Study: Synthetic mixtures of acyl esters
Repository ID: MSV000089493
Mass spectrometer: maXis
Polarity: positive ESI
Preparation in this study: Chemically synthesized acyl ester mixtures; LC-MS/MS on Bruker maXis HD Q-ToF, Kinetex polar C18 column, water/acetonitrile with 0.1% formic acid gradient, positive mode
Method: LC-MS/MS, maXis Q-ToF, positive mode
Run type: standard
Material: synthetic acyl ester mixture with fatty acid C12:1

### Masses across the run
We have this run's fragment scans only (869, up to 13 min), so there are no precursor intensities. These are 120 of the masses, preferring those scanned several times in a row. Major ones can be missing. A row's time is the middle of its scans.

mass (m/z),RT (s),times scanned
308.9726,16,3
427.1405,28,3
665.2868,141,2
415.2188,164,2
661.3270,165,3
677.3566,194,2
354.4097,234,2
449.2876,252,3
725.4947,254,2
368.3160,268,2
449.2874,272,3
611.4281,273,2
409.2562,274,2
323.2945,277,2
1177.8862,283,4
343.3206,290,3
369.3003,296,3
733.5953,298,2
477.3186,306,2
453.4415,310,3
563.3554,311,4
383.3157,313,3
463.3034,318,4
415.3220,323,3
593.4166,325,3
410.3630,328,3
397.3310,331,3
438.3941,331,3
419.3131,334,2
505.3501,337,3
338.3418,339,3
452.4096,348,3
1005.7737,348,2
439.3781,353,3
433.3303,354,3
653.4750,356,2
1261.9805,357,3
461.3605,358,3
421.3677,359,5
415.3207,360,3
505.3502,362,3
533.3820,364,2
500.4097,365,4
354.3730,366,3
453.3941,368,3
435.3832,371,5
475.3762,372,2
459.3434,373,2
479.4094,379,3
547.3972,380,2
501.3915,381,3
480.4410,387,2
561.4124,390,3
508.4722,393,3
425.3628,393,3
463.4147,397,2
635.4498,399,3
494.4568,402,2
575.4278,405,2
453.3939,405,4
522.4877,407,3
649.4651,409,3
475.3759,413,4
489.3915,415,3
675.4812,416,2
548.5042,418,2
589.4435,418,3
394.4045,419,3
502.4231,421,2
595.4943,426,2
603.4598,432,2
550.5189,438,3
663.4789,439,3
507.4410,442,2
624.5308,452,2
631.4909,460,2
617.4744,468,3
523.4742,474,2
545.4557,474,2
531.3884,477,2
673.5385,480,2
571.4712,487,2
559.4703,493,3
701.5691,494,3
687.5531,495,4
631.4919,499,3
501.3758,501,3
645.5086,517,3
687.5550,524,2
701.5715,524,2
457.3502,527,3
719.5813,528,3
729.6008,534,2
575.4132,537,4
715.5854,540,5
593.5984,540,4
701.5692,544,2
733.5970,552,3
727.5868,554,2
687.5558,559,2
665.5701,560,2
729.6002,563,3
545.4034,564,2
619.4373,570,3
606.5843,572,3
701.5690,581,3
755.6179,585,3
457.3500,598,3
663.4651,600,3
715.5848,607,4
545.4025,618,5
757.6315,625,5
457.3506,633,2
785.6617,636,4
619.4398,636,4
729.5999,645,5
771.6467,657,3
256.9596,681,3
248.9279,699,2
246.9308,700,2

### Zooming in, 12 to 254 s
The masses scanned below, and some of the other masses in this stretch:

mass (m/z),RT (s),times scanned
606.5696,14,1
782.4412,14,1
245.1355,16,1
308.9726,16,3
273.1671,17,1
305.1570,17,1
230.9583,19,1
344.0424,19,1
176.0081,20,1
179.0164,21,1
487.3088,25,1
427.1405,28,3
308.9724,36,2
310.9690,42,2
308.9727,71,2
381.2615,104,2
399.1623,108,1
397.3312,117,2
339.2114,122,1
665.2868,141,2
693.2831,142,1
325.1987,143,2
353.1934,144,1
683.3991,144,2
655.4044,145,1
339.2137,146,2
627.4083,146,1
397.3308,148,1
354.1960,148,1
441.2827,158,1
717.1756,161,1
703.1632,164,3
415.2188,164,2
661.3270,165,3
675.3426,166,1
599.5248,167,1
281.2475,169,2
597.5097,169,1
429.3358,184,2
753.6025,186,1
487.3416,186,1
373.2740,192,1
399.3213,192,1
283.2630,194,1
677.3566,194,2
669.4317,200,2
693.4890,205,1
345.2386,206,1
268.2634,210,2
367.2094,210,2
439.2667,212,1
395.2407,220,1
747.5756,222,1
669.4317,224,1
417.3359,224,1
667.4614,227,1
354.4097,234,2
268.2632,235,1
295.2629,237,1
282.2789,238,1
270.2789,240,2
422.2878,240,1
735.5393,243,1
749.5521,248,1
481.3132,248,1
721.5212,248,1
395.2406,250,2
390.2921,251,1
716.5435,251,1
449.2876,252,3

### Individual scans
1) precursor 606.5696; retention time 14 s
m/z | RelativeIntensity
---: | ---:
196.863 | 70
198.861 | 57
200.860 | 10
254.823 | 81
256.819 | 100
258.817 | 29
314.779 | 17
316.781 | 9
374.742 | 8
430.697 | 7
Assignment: Likely inorganic or metal-containing ion.

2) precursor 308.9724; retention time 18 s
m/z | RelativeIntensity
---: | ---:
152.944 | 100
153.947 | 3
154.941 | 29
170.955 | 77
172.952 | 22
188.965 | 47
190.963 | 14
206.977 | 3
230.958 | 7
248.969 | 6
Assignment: Likely inorganic or metal-containing ion.

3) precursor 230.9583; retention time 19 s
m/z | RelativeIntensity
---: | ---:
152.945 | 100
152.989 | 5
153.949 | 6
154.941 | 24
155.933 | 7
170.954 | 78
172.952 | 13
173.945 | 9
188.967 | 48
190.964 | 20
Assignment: Likely inorganic or metal-containing ion.

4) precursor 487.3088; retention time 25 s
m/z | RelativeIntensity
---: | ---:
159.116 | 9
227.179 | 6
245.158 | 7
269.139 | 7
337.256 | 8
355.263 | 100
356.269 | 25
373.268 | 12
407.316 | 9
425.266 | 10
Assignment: Low-mass fragments fit 159.116 C12H15+.

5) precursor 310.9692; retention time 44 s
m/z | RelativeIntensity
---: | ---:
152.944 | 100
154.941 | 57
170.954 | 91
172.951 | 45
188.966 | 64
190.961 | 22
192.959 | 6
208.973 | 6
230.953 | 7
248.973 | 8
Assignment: Likely inorganic or metal-containing ion.

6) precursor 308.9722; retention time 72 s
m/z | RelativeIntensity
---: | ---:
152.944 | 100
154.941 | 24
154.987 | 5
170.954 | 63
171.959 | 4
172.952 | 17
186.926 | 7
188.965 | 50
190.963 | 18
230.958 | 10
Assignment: Likely inorganic or metal-containing ion.

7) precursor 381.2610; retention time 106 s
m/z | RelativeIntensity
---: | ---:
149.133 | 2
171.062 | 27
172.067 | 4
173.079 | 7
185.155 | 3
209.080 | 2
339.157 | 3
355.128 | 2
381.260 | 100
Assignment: Best ion formula, uncertain: C20H38NaO5+. This scan alone may not settle the call.
Peak formulas, by exact mass: m/z 171.062 C6H12NaO4+; m/z 381.260 precursor

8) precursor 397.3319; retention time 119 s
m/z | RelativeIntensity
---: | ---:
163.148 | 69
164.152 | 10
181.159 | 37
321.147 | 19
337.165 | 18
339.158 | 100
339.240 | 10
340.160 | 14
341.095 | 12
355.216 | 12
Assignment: Composition C24H45O4+; not identified further. Much of the strong signal is not assigned to this ion.

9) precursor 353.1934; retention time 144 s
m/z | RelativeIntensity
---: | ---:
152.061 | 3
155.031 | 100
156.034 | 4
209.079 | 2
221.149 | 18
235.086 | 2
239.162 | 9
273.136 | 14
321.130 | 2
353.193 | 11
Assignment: Best ion formula, uncertain: C17H30NaO6+.
Peak formulas, by exact mass: m/z 155.031 C5H8NaO4+; m/z 353.193 precursor

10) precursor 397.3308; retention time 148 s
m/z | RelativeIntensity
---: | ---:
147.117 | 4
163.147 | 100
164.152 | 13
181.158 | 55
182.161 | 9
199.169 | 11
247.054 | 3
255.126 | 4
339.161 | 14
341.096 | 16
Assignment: Composition C24H45O4+; not identified further.
Peak formulas, by exact mass: m/z 163.147 C12H19+; m/z 181.158 C12H21O+; m/z 199.169 C12H23O2+

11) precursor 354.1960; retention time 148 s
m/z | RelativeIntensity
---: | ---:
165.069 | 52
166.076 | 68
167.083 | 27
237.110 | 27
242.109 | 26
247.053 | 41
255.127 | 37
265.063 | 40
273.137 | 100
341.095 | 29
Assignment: Best ion formula, uncertain: C17H30NaO6+. The selected precursor is its M+1 isotope peak.

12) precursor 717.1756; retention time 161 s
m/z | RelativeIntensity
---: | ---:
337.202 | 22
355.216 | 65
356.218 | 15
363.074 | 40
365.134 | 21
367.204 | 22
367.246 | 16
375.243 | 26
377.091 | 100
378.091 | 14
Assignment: Formula candidates: C30H34N2NaO17+ 0.32.

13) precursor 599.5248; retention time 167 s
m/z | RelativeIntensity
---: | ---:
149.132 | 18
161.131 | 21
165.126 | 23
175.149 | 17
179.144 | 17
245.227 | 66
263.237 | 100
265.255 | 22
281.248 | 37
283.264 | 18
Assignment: Best ion formula, uncertain: C36H71O6+.

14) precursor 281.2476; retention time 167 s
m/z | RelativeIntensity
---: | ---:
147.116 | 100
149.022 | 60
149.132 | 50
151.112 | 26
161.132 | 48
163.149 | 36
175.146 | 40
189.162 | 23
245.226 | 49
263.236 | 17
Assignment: Likely formula C18H32O2 ([M+H]+, ion C18H33O2+).
Peak formulas, by exact mass: m/z 147.116 C11H15+; m/z 149.132 C11H17+; m/z 245.226 C18H29+ (loss of 2 H2O); m/z 263.236 C18H31O+ (loss of H2O)

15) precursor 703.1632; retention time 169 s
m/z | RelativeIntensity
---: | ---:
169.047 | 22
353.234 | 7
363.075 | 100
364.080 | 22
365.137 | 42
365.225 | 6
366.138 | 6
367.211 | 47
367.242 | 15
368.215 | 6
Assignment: Best ion formula, uncertain: C34H32NaO15+.
Peak formulas, by exact mass: m/z 169.047 C6H10NaO4+; m/z 365.137 C22H21O5+; m/z 365.225 C28H29+

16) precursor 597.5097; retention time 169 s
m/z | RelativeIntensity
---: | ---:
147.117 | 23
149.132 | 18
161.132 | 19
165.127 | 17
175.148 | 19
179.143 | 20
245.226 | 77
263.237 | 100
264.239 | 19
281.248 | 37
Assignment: Composition C36H69O6+; not identified further.
Peak formulas, by exact mass: m/z 147.117 C11H15+; m/z 149.132 C11H17+; m/z 161.132 C12H17+; m/z 165.127 C11H17O+; m/z 175.148 C13H19+; m/z 179.143 C12H19O+; m/z 245.226 C18H29+; m/z 263.237 C18H31O+

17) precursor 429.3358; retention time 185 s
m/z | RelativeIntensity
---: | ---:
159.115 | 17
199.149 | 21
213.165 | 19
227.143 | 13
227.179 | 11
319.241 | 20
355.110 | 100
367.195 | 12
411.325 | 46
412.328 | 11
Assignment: Composition C28H45O3+; not identified further. This scan alone may not settle the call. Much of the strong signal is not assigned to this ion.

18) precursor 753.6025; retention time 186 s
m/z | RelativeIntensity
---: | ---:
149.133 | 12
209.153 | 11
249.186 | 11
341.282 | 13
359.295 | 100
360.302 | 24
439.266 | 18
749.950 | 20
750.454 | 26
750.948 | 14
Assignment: Composition C48H81O6+; not identified further. This scan alone may not settle the call.

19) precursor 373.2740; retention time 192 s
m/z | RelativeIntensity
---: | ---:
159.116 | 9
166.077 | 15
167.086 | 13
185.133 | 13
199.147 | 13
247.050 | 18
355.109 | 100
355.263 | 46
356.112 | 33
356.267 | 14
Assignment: Likely formula C24H36O3 ([M+H]+, ion C24H37O3+). Much of the strong signal is not assigned to this ion.

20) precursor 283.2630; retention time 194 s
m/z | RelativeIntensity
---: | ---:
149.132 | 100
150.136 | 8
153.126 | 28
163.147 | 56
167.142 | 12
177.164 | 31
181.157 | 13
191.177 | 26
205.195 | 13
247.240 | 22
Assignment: Likely formula C18H34O2 ([M+H]+, ion C18H35O2+).

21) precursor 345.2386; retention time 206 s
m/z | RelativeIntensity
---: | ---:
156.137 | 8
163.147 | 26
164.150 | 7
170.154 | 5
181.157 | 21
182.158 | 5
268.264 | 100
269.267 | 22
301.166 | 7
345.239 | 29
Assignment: Best ion formula, uncertain: C20H34NaO3+. This ion alone may not settle the call. Much of the strong signal is not assigned to this ion.

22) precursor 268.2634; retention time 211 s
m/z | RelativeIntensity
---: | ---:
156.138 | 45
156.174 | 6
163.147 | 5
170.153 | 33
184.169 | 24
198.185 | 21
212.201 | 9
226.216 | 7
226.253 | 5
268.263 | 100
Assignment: Likely formula C17H33NO ([M+H]+, ion C17H34NO+).
Peak formulas, by exact mass: m/z 156.138 C9H18NO+; m/z 156.174 C10H22N+; m/z 170.153 C10H20NO+ (loss of C7H14); m/z 184.169 C11H22NO+ (loss of C6H12); m/z 198.185 C12H24NO+ (loss of C5H10); m/z 212.201 C13H26NO+ (loss of C4H8); m/z 226.216 C14H28NO+ (loss of C3H6); m/z 226.253 C15H32N+ (loss of C2H2O); m/z 268.263 precursor

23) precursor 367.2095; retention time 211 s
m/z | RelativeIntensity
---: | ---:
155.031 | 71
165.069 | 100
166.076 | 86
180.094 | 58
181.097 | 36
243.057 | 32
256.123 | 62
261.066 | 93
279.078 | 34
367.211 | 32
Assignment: Best ion formula, uncertain: C18H32NaO6+. This scan alone may not settle the call.

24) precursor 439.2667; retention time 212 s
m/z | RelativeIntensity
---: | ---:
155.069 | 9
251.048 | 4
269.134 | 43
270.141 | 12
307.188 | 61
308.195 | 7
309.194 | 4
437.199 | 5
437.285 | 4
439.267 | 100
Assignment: Likely formula C22H40O7 ([M+Na]+, ion C22H40NaO7+).
Peak formulas, by exact mass: m/z 155.069 C8H11O3+; m/z 269.134 C12H22NaO5+; m/z 307.188 C16H28NaO4+; m/z 439.267 precursor

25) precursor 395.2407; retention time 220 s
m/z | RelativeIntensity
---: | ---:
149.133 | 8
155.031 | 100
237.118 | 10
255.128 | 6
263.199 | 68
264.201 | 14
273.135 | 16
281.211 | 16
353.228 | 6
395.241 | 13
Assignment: Likely formula C20H36O6 ([M+Na]+, ion C20H36NaO6+).
Peak formulas, by exact mass: m/z 155.031 C5H8NaO4+; m/z 263.199 C17H27O2+; m/z 281.211 C17H29O3+; m/z 353.228 C18H34NaO5+ (loss of C2H2O); m/z 395.241 precursor

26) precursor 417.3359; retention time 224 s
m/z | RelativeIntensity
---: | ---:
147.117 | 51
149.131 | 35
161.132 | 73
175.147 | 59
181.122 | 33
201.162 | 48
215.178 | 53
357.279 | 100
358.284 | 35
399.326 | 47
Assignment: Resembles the [M+H-H2O]+ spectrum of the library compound (CC(CCC(=O)O)C1CCC2C3CCC4C(O)C(O)CCC4(C)C3CCC12C, m/z 375.2894); the precursor differs by +C3H6. (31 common, 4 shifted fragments) That gives C27H45O3+. Treat the relationship as a lead only.
Peak formulas, by exact mass: m/z 147.117 C11H15+; m/z 149.131 C11H17+; m/z 161.132 C12H17+; m/z 175.147 C13H19+; m/z 181.122 C11H17O2+; m/z 201.162 C15H21+; m/z 215.178 C16H23+; m/z 357.279 C24H37O2+ (loss of C3H8O)

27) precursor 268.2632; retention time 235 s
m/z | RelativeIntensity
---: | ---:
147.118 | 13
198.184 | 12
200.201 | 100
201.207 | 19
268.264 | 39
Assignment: Likely formula C17H33NO ([M+H]+, ion C17H34NO+).
Chance of each structure for C17H33NO [M+H]+: N-cyclopentyldodecanamide, CCCCCCCCCCCC(=O)NC1CCCC1 0.25; 2-butyl-N-cyclopentyloctanamide, CCCCCCC(CCCC)C(=O)NC1CCCC1 0.04; something else 0.71
Peak formulas, by exact mass: m/z 198.184 C12H24NO+ (loss of C5H10); m/z 200.201 C12H26NO+ (loss of C5H8); m/z 268.264 precursor

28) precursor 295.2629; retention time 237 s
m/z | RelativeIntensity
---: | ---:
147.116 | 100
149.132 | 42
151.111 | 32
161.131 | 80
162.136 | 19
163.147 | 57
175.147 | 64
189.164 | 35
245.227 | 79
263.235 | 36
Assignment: Likely formula C19H34O2 ([M+H]+, ion C19H35O2+). Likely class: Fatty Acyls.
Peak formulas, by exact mass: m/z 147.116 C11H15+; m/z 149.132 C11H17+; m/z 151.111 C10H15O+; m/z 161.131 C12H17+; m/z 163.147 C12H19+; m/z 263.235 C18H31O+ (loss of CH4O)

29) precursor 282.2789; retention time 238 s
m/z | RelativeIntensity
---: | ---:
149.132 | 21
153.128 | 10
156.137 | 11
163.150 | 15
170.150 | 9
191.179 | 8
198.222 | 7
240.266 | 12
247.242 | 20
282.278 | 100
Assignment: Composition C18H36NO+; not identified further. This scan alone may not settle the call.
Chance of each structure for C18H35NO [M+H]+: N-cyclohexyldodecanamide, CCCCCCCCCCCC(=O)NC1CCCCC1 0.15; amylamine-C13:1, C=CCCCCCCCCCCC(=O)NCCCCC 0.04; C=CCCCCNC(=O)CCCCCCCCCCC (in silico) 0.04; something else 0.77
Peak formulas, by exact mass: m/z 149.132 C11H17+; m/z 153.128 C10H17O+; m/z 156.137 C9H18NO+; m/z 247.242 C18H31+ (loss of H2O + NH3); m/z 282.278 precursor

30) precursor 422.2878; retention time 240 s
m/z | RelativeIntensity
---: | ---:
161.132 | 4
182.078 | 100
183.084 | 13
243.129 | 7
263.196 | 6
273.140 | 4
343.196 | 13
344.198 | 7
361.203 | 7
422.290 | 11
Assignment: Best ion formula, uncertain: C22H41NNaO5+.
Peak formulas, by exact mass: m/z 182.078 C7H13NNaO3+; m/z 263.196 C15H28NaO2+; m/z 422.290 precursor

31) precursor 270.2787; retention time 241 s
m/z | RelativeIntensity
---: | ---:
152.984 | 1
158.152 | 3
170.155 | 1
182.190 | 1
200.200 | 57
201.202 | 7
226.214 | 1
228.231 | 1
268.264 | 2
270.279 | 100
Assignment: Likely formula C17H35NO ([M+H]+, ion C17H36NO+). Likely class: Fatty Acyls.
Peak formulas, by exact mass: m/z 200.200 C12H26NO+ (loss of C5H10); m/z 270.279 precursor

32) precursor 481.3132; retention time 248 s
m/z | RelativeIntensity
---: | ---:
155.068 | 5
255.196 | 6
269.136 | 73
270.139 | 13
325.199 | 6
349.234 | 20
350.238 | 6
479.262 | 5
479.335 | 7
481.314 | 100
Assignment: Likely formula C25H46O7 ([M+Na]+, ion C25H46NaO7+).
Peak formulas, by exact mass: m/z 155.068 C6H12NaO3+; m/z 269.136 C12H22NaO5+; m/z 349.234 C19H34NaO4+; m/z 481.314 precursor

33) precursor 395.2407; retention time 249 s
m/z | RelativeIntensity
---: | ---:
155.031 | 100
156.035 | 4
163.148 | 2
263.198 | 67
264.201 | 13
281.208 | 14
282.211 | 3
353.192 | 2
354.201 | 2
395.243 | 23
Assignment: Likely formula C20H36O6 ([M+Na]+, ion C20H36NaO6+).
Peak formulas, by exact mass: m/z 155.031 C5H8NaO4+; m/z 263.198 C15H28NaO2+; m/z 281.208 C15H30NaO3+; m/z 395.243 precursor

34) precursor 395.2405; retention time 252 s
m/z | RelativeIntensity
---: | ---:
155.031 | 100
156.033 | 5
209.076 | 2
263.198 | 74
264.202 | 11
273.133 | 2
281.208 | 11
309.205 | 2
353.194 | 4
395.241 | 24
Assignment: Likely formula C20H36O6 ([M+Na]+, ion C20H36NaO6+).
Peak formulas, by exact mass: m/z 155.031 C5H8NaO4+; m/z 263.198 C15H28NaO2+; m/z 281.208 C15H30NaO3+; m/z 395.241 precursor

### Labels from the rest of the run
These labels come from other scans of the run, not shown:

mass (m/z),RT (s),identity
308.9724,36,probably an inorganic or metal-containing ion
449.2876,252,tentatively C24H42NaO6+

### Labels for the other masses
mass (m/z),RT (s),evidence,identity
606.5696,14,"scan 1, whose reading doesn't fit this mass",unassigned
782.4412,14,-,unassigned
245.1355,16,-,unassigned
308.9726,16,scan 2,probably an inorganic or metal-containing ion
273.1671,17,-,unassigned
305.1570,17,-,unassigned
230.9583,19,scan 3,probably an inorganic or metal-containing ion
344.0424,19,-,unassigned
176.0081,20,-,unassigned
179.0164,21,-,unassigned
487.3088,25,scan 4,unassigned
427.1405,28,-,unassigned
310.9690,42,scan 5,probably an inorganic or metal-containing ion
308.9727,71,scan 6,probably an inorganic or metal-containing ion
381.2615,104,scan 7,tentatively C20H38NaO5+
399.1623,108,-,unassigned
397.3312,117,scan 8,probably C24H45O4+ (the spectrum may be mixed)
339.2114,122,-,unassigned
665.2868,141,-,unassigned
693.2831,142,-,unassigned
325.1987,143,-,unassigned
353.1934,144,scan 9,tentatively C17H30NaO6+
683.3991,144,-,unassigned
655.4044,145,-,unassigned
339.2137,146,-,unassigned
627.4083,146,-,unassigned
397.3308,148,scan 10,C24H45O4+
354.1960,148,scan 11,perhaps an isotope peak of C17H30NaO6+
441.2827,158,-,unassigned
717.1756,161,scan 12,unassigned
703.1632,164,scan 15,tentatively C34H32NaO15+
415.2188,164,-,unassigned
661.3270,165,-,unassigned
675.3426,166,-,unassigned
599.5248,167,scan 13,tentatively C36H71O6+
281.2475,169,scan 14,probably C18H32O2 [M+H]+
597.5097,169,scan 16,C36H69O6+
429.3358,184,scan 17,probably C28H45O3+ (the spectrum may be mixed)
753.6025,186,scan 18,probably C48H81O6+
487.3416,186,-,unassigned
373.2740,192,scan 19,probably C24H36O3 [M+H]+ (the spectrum may be mixed)
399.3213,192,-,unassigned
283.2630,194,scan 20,probably C18H34O2 [M+H]+
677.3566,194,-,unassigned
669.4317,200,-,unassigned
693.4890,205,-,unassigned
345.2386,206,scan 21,tentatively C20H34NaO3+ (the spectrum may be mixed)
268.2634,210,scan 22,probably C17H33NO [M+H]+
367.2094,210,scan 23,tentatively C18H32NaO6+
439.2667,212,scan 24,probably C22H40O7 [M+Na]+
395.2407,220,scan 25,probably C20H36O6 [M+Na]+
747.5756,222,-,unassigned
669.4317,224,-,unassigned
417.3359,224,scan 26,C27H45O3+
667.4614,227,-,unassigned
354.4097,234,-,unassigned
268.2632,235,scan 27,probably C17H33NO [M+H]+
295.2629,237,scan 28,probably C19H34O2 [M+H]+
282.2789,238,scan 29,probably C18H36NO+
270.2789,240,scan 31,probably C17H35NO [M+H]+
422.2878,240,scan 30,tentatively C22H41NNaO5+
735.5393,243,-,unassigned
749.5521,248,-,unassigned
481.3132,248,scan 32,probably C25H46O7 [M+Na]+
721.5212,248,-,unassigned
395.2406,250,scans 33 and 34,probably C20H36O6 [M+Na]+
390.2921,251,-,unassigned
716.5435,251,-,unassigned